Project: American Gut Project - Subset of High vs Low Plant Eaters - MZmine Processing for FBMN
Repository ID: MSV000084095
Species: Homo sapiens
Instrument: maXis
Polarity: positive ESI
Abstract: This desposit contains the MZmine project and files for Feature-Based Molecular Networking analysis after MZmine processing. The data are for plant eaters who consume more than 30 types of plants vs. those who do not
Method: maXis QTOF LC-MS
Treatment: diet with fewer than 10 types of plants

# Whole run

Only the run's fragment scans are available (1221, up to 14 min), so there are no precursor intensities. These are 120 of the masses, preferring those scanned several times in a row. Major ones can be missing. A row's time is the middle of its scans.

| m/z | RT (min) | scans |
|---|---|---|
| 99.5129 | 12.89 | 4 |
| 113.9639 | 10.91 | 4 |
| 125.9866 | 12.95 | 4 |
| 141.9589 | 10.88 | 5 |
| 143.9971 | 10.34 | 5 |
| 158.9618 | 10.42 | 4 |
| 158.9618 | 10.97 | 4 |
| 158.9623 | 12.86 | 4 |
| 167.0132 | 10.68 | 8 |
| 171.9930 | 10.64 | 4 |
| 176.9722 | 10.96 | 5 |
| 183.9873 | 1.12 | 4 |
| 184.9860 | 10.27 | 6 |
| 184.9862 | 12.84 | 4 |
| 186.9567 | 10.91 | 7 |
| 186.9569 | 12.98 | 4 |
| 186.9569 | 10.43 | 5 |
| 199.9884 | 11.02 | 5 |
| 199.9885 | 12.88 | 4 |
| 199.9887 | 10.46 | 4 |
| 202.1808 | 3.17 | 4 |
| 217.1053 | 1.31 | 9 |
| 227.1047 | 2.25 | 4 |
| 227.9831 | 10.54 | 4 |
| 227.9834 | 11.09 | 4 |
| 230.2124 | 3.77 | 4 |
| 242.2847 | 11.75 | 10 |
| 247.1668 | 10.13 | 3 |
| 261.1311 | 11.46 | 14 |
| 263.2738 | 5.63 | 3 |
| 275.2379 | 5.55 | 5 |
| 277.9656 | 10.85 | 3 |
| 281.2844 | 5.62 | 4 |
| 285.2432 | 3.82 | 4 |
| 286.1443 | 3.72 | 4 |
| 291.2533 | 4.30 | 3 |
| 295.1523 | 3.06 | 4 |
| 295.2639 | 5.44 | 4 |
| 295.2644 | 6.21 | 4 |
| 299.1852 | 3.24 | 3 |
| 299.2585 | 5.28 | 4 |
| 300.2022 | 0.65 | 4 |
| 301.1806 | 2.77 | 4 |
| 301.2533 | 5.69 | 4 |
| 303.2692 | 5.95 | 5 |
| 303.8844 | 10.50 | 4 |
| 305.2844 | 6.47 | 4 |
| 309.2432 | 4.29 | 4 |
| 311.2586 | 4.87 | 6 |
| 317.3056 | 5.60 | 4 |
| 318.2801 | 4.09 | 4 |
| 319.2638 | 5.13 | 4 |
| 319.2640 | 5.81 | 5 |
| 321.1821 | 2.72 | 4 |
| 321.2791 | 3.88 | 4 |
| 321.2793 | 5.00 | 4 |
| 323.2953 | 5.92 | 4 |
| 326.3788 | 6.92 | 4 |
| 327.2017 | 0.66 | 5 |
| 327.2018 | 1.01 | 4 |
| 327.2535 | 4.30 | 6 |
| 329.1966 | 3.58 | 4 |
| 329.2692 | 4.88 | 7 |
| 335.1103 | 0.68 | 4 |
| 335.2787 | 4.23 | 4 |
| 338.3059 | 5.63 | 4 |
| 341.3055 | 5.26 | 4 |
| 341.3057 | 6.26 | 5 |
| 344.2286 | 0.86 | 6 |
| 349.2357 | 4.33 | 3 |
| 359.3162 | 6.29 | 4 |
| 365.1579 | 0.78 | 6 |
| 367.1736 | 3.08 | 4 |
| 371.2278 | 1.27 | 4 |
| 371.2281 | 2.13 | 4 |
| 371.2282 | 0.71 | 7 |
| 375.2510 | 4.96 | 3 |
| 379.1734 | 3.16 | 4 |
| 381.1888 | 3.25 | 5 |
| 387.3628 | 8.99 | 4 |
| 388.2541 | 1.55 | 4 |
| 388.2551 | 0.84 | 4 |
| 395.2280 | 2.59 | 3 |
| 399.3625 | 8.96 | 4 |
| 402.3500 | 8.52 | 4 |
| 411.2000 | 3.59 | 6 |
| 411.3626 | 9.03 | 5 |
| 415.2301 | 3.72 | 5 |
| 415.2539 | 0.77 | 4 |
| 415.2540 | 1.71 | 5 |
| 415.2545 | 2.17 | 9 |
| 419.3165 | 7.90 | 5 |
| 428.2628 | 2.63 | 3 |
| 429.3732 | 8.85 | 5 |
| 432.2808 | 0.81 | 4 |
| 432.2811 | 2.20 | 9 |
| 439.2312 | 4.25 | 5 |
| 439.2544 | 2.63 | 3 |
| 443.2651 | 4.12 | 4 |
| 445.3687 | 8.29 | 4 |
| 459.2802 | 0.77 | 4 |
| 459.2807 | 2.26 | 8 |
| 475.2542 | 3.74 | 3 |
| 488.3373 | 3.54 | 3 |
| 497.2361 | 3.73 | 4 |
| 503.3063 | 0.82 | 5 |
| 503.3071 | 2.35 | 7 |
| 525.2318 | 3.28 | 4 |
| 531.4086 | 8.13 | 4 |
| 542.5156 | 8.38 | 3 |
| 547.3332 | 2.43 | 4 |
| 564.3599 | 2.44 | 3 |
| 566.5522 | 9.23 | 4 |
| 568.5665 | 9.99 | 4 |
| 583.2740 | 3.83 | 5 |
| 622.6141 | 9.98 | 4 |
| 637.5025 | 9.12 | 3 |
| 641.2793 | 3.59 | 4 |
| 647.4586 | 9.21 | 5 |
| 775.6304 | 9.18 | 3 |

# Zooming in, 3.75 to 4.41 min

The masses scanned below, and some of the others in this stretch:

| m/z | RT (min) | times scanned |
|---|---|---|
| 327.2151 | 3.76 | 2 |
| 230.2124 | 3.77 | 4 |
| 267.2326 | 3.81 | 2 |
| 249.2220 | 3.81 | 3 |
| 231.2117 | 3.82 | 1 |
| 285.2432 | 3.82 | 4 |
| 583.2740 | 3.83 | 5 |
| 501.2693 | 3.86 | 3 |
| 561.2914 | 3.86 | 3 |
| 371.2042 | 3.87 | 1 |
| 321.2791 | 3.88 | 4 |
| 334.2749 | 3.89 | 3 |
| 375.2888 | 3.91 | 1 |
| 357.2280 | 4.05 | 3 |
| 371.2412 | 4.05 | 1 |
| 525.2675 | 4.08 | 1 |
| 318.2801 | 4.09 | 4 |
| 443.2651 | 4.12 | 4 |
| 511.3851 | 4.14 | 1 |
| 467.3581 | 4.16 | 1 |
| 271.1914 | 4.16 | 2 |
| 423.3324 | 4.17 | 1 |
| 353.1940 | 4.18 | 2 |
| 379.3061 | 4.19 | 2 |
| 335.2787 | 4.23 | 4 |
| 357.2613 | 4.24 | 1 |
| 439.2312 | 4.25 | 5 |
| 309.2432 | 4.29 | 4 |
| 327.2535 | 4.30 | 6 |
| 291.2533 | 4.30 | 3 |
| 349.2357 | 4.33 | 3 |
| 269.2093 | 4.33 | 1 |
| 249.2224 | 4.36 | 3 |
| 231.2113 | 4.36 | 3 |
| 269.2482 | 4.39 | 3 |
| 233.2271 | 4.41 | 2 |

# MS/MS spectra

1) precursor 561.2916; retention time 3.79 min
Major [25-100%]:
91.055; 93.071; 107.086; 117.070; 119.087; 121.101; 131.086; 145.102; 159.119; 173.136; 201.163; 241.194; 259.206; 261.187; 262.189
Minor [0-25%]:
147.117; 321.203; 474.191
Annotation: Small ions: 121.101 C9H13+, 117.070 C9H9+, 107.086 C8H11+, 93.071 C7H9+, 91.055 C7H7+. Often a marker: 91.055 (benzyl or tropylium); isomers are possible.

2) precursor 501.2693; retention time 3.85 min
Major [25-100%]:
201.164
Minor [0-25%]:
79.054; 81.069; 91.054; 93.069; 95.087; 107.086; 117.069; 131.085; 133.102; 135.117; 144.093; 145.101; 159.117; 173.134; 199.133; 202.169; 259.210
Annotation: Fragment formulas: 201.164 C15H21+, 159.117 C12H15+, 145.101 C11H13+. Best ion formula, uncertain: C25H41O10+.

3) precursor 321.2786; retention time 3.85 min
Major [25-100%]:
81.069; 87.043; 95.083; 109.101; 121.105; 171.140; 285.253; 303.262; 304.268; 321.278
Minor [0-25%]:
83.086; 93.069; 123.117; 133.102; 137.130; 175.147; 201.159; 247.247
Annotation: Composition C21H37O2+; not identified further. This scan alone may not settle the call.

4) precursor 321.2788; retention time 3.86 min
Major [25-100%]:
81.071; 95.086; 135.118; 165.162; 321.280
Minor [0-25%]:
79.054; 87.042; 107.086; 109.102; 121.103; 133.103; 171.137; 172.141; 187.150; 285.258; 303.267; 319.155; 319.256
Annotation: Tentatively pregnanediol, CC(O)C1CCC2C3CCC4CC(O)CCC4(C)C3CCC12C (C21H36O2, [M+H]+).

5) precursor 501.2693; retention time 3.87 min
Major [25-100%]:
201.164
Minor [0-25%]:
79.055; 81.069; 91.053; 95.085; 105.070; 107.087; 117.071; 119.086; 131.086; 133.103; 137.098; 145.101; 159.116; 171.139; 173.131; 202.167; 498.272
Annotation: Ion C25H41O10+, likely [M+H]+ of C25H40O10; structure open.

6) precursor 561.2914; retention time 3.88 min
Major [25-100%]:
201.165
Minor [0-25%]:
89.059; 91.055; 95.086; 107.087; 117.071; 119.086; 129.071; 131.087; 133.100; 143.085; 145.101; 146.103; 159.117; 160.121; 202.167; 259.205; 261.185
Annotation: Small ions: 159.117 C12H15+, 145.101 C11H13+, 119.086 C9H11+, 95.086 C7H11+.

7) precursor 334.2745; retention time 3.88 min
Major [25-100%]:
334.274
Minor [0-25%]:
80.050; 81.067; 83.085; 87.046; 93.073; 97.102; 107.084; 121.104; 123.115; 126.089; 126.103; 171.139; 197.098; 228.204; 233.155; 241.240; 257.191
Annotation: Composition C21H36NO2+; not identified further.

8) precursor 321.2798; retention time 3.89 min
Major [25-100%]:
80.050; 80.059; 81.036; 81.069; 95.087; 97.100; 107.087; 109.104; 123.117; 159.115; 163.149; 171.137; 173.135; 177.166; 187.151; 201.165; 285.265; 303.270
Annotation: Assigned ions: 123.117 C9H15+, 97.100 C7H13+, 81.069 C6H9+. Best ion formula, uncertain: C21H37O2+.

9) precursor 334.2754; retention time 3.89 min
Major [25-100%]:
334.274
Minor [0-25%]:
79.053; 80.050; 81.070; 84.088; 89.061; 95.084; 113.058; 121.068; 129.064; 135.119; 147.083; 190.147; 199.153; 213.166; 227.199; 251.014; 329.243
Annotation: Composition C21H36NO2+; not identified further. This scan alone may not settle the call.

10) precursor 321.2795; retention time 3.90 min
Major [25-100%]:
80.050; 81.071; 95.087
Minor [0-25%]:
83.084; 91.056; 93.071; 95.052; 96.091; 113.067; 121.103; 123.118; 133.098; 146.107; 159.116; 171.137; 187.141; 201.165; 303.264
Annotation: Best ion formula, uncertain: C21H37O2+.

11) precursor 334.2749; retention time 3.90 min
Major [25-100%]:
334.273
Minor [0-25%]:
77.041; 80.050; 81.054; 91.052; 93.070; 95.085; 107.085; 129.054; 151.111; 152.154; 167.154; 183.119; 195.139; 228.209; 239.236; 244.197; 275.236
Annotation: Assigned ions: 195.139 C12H19O2+, 107.085 C8H11+, 80.050 C5H6N+. Composition C21H36NO2+; not identified further.

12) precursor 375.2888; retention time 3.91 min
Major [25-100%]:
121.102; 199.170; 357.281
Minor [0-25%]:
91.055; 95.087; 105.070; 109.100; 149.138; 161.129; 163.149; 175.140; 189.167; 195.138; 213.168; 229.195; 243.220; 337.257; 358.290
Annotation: Best ion formula, uncertain: C24H39O3+.

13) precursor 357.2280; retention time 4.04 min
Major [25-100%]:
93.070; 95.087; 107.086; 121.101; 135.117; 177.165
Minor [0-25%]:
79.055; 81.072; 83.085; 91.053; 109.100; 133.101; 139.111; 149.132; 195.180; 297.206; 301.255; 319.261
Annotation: Fragments: 177.165 C13H21+, 135.117 C10H15+, 121.101 C9H13+, 107.086 C8H11+, 95.087 C7H11+, 93.070 C7H9+. Ion C19H33O6+, likely [M+H]+ of C19H32O6; structure open.

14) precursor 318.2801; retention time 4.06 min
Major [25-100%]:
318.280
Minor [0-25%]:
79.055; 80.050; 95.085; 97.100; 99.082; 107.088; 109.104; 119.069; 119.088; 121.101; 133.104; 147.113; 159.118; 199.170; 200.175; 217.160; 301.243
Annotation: Best ion formula, uncertain: C21H36NO+.
Possible structures for C21H36NO [M]+ (probability): CC(=O)CCCCCCCCCCCCCC[n+]1ccccc1 (in silico): 0.13; 16-pyridin-1-ium-1-ylhexadecanal, O=CCCCCCCCCCCCCCCC[n+]1ccccc1: 0.03; not listed: 0.84

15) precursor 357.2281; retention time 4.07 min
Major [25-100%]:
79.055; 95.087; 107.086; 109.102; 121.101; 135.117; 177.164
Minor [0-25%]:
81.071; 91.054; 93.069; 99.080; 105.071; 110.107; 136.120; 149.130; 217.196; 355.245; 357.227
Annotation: Ion C19H33O6+, likely [M+H]+ of C19H32O6; structure open.

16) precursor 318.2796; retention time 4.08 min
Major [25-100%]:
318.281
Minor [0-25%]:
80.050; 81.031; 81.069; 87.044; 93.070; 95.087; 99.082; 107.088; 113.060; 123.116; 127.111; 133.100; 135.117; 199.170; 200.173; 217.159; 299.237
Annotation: Best ion formula, uncertain: C21H36NO+.

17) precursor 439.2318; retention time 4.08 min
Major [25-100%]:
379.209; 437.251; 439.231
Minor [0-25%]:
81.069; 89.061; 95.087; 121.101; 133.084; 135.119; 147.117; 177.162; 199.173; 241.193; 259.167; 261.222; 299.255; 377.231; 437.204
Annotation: Best ion formula, uncertain: C21H36NaO8+. This scan alone may not settle the call.

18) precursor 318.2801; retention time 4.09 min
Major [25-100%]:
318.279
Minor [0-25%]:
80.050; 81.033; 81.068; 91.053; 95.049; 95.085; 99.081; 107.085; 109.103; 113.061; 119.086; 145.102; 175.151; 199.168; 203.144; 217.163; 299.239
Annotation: Fragments: 145.102 C11H13+, 80.050 C5H6N+. Best ion formula, uncertain: C21H36NO+.

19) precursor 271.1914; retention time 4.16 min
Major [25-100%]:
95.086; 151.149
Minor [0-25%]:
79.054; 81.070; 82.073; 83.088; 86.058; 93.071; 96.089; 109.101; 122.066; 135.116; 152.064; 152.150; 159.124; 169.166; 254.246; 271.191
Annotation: Peaks explained: 151.149 C11H19+, 109.101 C8H13+, 95.086 C7H11+, 81.070 C6H9+. Ion C15H27O4+, likely [M+H]+ of C15H26O4; structure open.
Possible structures for C15H26O4 [M+H]+ (probability): [(Z)-2-acetyloxyundec-5-enyl] acetate, CCCCCC=CCCC(COC(C)=O)OC(C)=O: 0.08; CC(=O)OCCC1C(C)(C)CCCC1(C)OC(C)=O: 0.04; CCCCCC=CCC(CCOC(C)=O)OC(C)=O (in silico): 0.03; not listed: 0.85

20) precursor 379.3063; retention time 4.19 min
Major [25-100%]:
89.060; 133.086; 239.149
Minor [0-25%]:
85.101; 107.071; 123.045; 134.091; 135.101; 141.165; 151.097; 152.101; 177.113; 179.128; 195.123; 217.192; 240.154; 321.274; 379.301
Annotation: Fragments: 239.149 C10H23O6+, 177.113 C8H17O4+, 133.086 C6H13O3+, 89.060 C4H9O2+. Ion C20H43O6+, likely [M+H]+ of C20H42O6; structure open. Likely class: Organooxygen compounds.
Possible structures for C20H42O6 [M+H]+ (probability): 2-[2-[2-[2-(2-decoxyethoxy)ethoxy]ethoxy]ethoxy]ethanol, CCCCCCCCCCOCCOCCOCCOCCOCCO: 0.43; CCCCCCCCC(C)OCCOCCOCCOCCOCCO: 0.17; CCCCCCC(C)CCOCCOCCOCCOCCOCCO: 0.04; not listed: 0.36

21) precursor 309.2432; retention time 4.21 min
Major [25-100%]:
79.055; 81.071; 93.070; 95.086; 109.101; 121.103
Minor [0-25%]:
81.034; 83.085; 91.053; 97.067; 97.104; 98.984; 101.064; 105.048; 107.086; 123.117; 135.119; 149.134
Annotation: Composition C19H33O3+; not identified further.

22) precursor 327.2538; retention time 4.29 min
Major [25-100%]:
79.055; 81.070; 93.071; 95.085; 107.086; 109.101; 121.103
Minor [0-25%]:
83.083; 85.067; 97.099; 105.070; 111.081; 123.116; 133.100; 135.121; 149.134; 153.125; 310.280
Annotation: Peaks explained: 109.101 C8H13+, 95.085 C7H11+, 93.071 C7H9+, 81.070 C6H9+. Ion C19H35O4+, likely [M+H]+ of C19H34O4; structure open. Likely class: Fatty Acyls.

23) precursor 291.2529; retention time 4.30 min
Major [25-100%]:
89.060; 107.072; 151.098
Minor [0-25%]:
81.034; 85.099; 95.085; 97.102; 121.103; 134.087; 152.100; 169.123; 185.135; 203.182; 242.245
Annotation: Composition C16H35O4+; not identified further. This scan alone may not settle the call. Some main peaks are unassigned, so the spectrum may be mixed.

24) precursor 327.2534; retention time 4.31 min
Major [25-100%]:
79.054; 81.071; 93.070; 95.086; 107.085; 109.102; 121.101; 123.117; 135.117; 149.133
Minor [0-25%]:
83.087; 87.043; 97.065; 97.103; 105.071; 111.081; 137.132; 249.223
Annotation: Ion C19H35O4+, likely [M+H]+ of C19H34O4; structure open. Likely class: Fatty Acyls.

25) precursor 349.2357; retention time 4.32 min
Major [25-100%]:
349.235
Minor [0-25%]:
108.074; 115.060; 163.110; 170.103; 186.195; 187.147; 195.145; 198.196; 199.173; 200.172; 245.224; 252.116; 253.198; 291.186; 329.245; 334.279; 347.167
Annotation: Appears at about the same time as scan 22, and the two masses fit one molecule, C19H34O4, as [M+H]+ there and [M+Na]+ here. The ion is then C19H34NaO4+.

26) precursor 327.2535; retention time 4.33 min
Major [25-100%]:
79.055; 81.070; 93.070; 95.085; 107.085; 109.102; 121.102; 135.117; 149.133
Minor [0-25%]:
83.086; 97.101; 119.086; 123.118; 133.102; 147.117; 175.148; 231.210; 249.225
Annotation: Ion C19H35O4+, likely [M+H]+ of C19H34O4; structure open. Likely class: Fatty Acyls.

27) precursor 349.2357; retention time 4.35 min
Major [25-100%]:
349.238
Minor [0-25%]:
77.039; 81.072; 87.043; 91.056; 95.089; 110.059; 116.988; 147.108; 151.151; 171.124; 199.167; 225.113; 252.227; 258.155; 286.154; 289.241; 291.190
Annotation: Elutes with scan 22, and together they fit one molecule, C19H34O4, as [M+H]+ there and [M+Na]+ here. So this ion is probably C19H34NaO4+.

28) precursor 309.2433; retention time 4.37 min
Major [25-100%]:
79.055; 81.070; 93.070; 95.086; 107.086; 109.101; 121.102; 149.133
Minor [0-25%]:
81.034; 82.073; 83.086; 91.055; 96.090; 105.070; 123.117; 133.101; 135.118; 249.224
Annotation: Elutes with scan 22, and together they fit one molecule, C19H34O4, as [M+H]+ there and [M+H-H2O]+ here. That would make the ion C19H33O3+.

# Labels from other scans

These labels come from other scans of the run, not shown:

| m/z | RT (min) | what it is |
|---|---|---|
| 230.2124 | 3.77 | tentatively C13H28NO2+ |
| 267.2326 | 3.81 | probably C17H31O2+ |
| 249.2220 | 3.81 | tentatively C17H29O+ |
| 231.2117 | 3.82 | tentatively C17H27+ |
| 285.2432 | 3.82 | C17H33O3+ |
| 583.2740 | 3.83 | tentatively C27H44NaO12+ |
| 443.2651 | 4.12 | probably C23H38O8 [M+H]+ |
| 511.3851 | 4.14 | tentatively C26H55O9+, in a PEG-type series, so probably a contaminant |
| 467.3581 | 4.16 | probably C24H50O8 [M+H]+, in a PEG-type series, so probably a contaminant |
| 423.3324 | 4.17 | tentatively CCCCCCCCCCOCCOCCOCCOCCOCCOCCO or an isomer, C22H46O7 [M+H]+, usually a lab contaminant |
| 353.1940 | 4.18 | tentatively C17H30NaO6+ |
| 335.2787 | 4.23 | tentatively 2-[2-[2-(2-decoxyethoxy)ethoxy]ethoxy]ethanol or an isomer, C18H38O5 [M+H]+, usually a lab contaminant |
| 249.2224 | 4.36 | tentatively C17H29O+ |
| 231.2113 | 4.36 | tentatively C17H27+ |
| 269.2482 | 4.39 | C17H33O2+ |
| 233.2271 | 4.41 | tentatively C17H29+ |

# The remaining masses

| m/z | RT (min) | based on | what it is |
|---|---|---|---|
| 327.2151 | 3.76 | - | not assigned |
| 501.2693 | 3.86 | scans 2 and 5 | probably C25H40O10 [M+H]+ |
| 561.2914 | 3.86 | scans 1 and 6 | not assigned |
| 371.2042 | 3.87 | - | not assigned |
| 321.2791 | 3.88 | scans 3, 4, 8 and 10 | tentatively pregnanediol, C21H36O2 [M+H]+ |
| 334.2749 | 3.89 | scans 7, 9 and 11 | C21H36NO2+ |
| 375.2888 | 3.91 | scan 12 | tentatively C24H39O3+ |
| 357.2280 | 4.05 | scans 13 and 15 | probably C19H32O6 [M+H]+ |
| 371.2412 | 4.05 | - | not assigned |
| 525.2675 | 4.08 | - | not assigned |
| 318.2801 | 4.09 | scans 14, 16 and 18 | tentatively C21H36NO+ |
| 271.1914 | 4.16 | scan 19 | probably C15H26O4 [M+H]+ |
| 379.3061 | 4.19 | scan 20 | probably C20H42O6 [M+H]+, in a PEG-type series, so probably a contaminant |
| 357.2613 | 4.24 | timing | probably [M+Na]+ of the molecule that gives 335.2787 (C18H38O5), usually a lab contaminant |
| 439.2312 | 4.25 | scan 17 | tentatively C21H36NaO8+ |
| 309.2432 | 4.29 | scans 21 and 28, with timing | probably [M+H-H2O]+ of the molecule that gives 327.2535 (C19H34O4) |
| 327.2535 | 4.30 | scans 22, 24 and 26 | probably C19H34O4 [M+H]+ |
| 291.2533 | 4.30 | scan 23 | probably C16H35O4+ (the spectrum may be mixed), in a PEG-type series, so probably a contaminant |
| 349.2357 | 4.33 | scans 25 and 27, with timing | probably [M+Na]+ of the molecule that gives 327.2535 (C19H34O4) |
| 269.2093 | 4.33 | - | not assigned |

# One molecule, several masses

- At 4.23 min, 2 masses probably come from one molecule, tentatively 2-[2-[2-(2-decoxyethoxy)ethoxy]ethoxy]ethanol or an isomer (C18H38O5), usually a lab contaminant: 335.2787 [M+H]+ and 357.2613 [M+Na]+.
- At 4.30 min, 3 masses probably come from one molecule, C19H34O4: 327.2535 [M+H]+, 349.2357 [M+Na]+ and 309.2432 [M+H-H2O]+.